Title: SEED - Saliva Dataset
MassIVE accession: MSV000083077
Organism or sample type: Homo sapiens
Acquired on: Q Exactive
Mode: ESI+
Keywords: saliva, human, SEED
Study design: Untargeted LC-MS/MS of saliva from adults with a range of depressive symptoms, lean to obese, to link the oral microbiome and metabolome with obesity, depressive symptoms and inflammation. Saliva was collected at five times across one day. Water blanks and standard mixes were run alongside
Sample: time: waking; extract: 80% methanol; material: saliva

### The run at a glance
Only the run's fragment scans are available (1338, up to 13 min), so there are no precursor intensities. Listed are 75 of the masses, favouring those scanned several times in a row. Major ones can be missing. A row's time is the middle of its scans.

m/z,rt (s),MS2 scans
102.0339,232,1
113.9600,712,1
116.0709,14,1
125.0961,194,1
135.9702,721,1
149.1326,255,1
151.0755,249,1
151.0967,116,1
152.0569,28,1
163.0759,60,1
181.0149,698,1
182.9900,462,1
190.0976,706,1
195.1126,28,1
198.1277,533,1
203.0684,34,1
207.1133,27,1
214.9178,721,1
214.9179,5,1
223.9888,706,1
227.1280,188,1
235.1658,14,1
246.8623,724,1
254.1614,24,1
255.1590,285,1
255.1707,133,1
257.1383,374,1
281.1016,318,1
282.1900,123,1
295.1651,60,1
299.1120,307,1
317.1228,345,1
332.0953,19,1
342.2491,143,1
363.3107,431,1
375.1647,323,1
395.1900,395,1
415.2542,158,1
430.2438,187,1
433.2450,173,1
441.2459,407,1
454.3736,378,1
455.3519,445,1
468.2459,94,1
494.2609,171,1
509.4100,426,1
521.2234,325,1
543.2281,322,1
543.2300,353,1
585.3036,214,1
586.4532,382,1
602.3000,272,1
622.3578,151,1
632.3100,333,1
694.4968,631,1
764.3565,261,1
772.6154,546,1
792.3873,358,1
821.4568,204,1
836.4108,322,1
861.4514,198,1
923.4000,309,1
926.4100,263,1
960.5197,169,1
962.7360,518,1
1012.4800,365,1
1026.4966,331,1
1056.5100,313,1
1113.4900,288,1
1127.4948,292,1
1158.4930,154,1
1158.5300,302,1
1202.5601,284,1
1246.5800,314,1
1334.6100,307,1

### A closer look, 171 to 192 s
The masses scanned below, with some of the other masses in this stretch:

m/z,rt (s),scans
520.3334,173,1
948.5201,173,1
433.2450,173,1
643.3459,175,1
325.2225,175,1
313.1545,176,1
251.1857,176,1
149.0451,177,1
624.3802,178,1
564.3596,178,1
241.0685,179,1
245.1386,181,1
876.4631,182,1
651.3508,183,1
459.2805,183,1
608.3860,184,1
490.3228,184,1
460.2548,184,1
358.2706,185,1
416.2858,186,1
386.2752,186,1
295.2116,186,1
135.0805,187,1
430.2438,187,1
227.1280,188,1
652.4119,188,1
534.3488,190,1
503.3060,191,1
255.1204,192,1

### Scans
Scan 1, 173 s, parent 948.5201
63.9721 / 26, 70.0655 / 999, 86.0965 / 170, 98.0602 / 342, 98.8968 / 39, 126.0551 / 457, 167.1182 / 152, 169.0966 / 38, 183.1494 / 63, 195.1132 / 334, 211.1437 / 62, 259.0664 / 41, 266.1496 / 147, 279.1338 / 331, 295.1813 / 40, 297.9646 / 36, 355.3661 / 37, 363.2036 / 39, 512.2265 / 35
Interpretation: By mass alone: 167.1182 C9H15N2O+, 126.0551 C6H8NO2+, 98.0602 C5H8NO+, 86.0965 C5H12N+, 70.0655 C4H8N+.

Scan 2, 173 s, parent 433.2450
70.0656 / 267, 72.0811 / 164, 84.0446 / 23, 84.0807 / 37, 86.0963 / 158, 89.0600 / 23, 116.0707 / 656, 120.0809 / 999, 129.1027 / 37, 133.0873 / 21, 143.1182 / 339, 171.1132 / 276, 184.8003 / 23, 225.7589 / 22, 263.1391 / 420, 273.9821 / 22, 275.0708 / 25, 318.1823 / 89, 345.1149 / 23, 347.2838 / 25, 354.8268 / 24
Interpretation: Ion C22H33N4O5+, likely [M+H]+ of C22H32N4O5; structure open. Class: Polypeptides.
Peak assignments: 318.1823 = C17H24N3O3+ (loss of C5H9NO2); 263.1391 = C14H19N2O3+ (loss of C8H14N2O2); 171.1132 = C8H15N2O2+; 143.1182 = C7H15N2O+; 120.0809 = C8H10N+; 116.0707 = C5H10NO2+; 86.0963 = C5H12N+; 72.0811 = C4H10N+; 70.0656 = C4H8N+
Ranked candidates for C22H32N4O5 [M+H]+: CC(N)C(=O)NC(C(=O)NC(Cc1ccccc1)C(=O)N1CCCC1C(=O)O)C(C)C (in silico) 0.14; none of these 0.86

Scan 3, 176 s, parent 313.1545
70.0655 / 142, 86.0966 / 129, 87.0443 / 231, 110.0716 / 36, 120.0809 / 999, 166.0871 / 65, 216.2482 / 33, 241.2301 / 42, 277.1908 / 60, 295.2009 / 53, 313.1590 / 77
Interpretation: Phe-Phe, NC(Cc1ccccc1)C(=O)NC(Cc1ccccc1)C(=O)O or a close isomer (C18H20N2O3, [M+H]+). Class: Carboxylic acids and derivatives.
Peak assignments: 166.0871 = C9H12NO2+ (loss of C9H9NO); 120.0809 = C8H10N+ (loss of C10H11NO3); 87.0443 = C4H7O2+; 86.0966 = C5H12N+; 70.0655 = C4H8N+

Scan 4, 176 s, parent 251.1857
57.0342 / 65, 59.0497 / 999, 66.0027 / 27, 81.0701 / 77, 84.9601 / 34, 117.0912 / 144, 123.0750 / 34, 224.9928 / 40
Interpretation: Tentatively Tetrapropylene glycol, CC(O)COC(C)COC(C)COC(C)CO (C12H26O5, [M+H]+). Class: Organooxygen compounds.
Peak assignments: 117.0912 = C6H13O2+ (loss of C6H14O3); 81.0701 = C6H9+; 59.0497 = C3H7O+ (loss of C9H20O4); 57.0342 = C3H5O+
Ranked candidates for C12H26O5 [M+H]+: Tetrapropylene glycol, CC(O)COC(C)COC(C)COC(C)CO 0.52; CC(O)COCC(C)OC(C)COCC(C)O 0.07; 1-[2-[2-(2-hydroxypropoxy)propoxy]propoxy]propan-2-ol, CC(O)COCC(C)OCC(C)OCC(C)O 0.06; 3-[3-[3-(3-hydroxypropoxy)propoxy]propoxy]propan-1-ol, OCCCOCCCOCCCOCCCO 0.04; none of these 0.31

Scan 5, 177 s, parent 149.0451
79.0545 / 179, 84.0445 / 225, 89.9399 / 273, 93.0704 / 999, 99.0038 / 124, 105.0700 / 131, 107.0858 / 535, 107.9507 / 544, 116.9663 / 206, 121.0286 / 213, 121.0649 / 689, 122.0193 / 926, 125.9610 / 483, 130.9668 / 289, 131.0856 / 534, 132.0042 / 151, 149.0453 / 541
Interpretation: By mass alone: 84.0445 C4H6NO+, 79.0545 C6H7+.

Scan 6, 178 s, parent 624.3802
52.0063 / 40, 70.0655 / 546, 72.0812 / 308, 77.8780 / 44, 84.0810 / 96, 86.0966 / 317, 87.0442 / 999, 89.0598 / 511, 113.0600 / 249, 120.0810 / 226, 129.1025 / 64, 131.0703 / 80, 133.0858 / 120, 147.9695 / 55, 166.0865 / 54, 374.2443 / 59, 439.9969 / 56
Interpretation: By mass alone: 131.0703 C6H11O3+, 129.1025 C6H13N2O+, 120.0810 C8H10N+, 113.0600 C6H9O2+, 89.0598 C4H9O2+, 87.0442 C4H7O2+, 86.0966 C5H12N+, 84.0810 C5H10N+, 72.0812 C4H10N+, 70.0655 C4H8N+.

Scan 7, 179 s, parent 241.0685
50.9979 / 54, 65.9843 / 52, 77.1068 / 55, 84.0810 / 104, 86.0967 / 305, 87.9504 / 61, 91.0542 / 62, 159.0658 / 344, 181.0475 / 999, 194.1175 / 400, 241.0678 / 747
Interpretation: Neutral losses: C2H4O2 to 181.0475. By mass alone: 91.0542 C7H7+.

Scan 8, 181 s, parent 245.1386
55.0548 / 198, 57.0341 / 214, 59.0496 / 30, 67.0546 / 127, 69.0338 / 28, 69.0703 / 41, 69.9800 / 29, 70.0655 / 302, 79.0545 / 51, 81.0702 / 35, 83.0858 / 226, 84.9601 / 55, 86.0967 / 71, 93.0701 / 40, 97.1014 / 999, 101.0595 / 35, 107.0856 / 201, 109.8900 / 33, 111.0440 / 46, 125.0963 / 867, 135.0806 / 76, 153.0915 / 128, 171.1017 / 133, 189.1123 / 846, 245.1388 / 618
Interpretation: Neutral losses: C6H10O5 to 83.0858. By mass alone: 171.1017 C9H15O3+, 153.0915 C9H13O2+, 125.0963 C8H13O+, 107.0856 C8H11+, 97.1014 C7H13+, 86.0967 C5H12N+, 83.0858 C6H11+, 79.0545 C6H7+, 70.0655 C4H8N+, 67.0546 C5H7+, 57.0341 C3H5O+, 55.0548 C4H7+.

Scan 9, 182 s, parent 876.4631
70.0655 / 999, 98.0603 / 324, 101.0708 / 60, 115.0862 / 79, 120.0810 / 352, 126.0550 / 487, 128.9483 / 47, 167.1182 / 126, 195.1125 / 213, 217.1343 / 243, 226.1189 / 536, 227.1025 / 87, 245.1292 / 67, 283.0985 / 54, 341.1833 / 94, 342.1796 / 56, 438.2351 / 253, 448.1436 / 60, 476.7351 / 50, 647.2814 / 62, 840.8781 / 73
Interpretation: Ion formula probably C44H62N9O10+.
Peak assignments: 342.1796 = C15H20N9O+; 283.0985 = C18H11N4+; 245.1292 = C14H17N2O2+; 227.1025 = C10H15N2O4+; 226.1189 = C10H16N3O3+; 217.1343 = C13H17N2O+; 195.1125 = C10H15N2O2+; 167.1182 = C9H15N2O+; 126.0550 = C6H8NO2+; 120.0810 = C8H10N+; 115.0862 = C5H11N2O+; 101.0708 = C4H9N2O+; 98.0603 = C5H8NO+; 70.0655 = C4H8N+

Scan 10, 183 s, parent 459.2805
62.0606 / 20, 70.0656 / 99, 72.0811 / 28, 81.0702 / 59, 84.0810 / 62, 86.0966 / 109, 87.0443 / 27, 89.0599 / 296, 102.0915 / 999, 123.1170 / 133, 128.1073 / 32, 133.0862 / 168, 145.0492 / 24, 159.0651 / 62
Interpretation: By mass alone: 133.0862 C6H13O3+, 123.1170 C9H15+, 102.0915 C5H12NO+, 89.0599 C4H9O2+, 86.0966 C5H12N+, 84.0810 C5H10N+, 81.0702 C6H9+, 70.0656 C4H8N+.

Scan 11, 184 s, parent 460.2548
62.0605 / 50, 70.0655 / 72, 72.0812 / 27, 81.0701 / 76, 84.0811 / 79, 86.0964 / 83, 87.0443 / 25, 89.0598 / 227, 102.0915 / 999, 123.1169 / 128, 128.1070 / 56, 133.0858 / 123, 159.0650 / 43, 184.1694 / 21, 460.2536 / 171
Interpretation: Tentative formulas, best first: C22H38NO9+, score 0.81. If C22H38NO9+: peaks explained: 159.0650 C7H11O4+, 133.0858 C6H13O3+, 123.1169 C9H15+, 89.0598 C4H9O2+, 81.0701 C6H9+.

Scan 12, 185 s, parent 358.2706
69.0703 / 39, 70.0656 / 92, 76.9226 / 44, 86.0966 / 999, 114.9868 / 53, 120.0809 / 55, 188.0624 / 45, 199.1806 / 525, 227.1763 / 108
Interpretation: Ion C18H36N3O4+, likely [M+H]+ of C18H35N3O4; structure open.
Peak assignments: 227.1763 = C12H23N2O2+ (loss of C6H13NO2); 199.1806 = C11H23N2O+ (loss of C7H13NO3); 120.0809 = C8H10N+; 86.0966 = C5H12N+; 70.0656 = C4H8N+
Ranked candidates for C18H35N3O4 [M+H]+: Leu-leu-leu, CC(C)CC(N)C(=O)NC(CC(C)C)C(=O)NC(CC(C)C)C(=O)O 0.15; Ile-Ile-Ile, CCC(C)C(N)C(=O)NC(C(=O)NC(C(=O)O)C(C)CC)C(C)CC 0.04; none of these 0.81

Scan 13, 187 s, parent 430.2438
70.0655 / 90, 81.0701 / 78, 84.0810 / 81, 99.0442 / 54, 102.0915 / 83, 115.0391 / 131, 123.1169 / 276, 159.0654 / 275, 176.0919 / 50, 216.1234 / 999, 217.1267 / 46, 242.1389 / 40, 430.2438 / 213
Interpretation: [M+H]+ of C21H35NO8, probably COC(=O)CCC(=O)OCCN1C(C)(C)CC(OC(=O)CCC(=O)OC)CC1(C)C.
Peak assignments: 430.2438 = C21H36NO8+ (precursor); 242.1389 = C12H20NO4+ (loss of C9H16O4); 216.1234 = C10H18NO4+; 176.0919 = C7H14NO4+; 159.0654 = C7H11O4+ from *CCOC(=O)CCC(=O)OC; 123.1169 = C9H15+; 115.0391 = C5H7O3+ from *C(=O)CCC(=O)OC; 102.0915 = C5H12NO+; 99.0442 = C5H7O2+; 84.0810 = C5H10N+ tetrahydropyridinium (piperidine type); 81.0701 = C6H9+; 70.0655 = C4H8N+
Ranked candidates for C21H35NO8 [M+H]+: COC(=O)CCC(=O)OCCN1C(C)(C)CC(OC(=O)CCC(=O)OC)CC1(C)C 0.78; none of these 0.22

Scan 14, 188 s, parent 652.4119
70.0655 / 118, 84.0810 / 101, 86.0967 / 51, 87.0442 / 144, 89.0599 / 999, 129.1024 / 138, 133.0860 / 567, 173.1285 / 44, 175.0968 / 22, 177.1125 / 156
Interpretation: [M+NH4]+ of C28H58O15, probably HO-PEG14-OH, OCCOCCOCCOCCOCCOCCOCCOCCOCCOCCOCCOCCOCCOCCO.
Peak assignments: 177.1125 = C8H17O4+ from *CCOCCOCCOCCO; 133.0860 = C6H13O3+ from *CCOCCOCCO; 89.0599 = C4H9O2+ from *CCOCCO; 87.0442 = C4H7O2+
Ranked candidates for C28H58O15 [M+NH4]+: HO-PEG14-OH, OCCOCCOCCOCCOCCOCCOCCOCCOCCOCCOCCOCCOCCOCCO 0.83; none of these 0.17

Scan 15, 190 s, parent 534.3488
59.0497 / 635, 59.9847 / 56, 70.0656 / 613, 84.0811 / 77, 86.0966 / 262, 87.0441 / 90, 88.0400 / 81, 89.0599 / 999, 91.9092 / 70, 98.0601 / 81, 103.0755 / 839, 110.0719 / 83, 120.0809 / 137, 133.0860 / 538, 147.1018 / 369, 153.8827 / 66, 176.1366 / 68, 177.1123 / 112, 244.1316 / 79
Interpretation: The ion is C23H52NO12+. Class: Organooxygen compounds.
Peak assignments: 177.1123 = C8H17O4+; 147.1018 = C7H15O3+; 133.0860 = C6H13O3+; 103.0755 = C5H11O2+; 89.0599 = C4H9O2+; 87.0441 = C4H7O2+; 59.0497 = C3H7O+

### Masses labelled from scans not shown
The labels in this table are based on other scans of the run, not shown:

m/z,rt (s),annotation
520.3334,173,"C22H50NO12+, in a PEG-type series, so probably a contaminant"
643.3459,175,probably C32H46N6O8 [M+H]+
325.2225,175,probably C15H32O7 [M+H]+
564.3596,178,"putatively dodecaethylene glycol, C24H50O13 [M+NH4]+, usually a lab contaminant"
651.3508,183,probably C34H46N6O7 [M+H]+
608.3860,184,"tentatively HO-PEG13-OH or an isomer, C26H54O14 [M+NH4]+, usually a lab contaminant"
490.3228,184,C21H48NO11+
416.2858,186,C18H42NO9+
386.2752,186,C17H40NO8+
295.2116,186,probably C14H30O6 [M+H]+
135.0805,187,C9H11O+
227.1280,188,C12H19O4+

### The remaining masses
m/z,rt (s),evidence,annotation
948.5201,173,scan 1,not assigned
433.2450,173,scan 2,probably C22H32N4O5 [M+H]+
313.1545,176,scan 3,"Phe-Phe or an isomer, C18H20N2O3 [M+H]+"
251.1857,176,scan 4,"tentatively Tetrapropylene glycol, C12H26O5 [M+H]+, usually a lab contaminant"
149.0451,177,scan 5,not assigned
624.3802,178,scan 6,not assigned
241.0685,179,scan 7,not assigned
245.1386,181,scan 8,not assigned
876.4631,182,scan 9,tentatively C44H62N9O10+
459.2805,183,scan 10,not assigned
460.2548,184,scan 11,not assigned
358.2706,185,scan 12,probably C18H35N3O4 [M+H]+
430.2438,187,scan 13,"likely COC(=O)CCC(=O)OCCN1C(C)(C)CC(OC(=O)CCC(=O)OC)CC1(C)C, C21H35NO8 [M+H]+, usually a lab contaminant"
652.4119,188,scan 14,"likely HO-PEG14-OH, C28H58O15 [M+NH4]+, usually a lab contaminant"
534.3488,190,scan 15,C23H52NO12+
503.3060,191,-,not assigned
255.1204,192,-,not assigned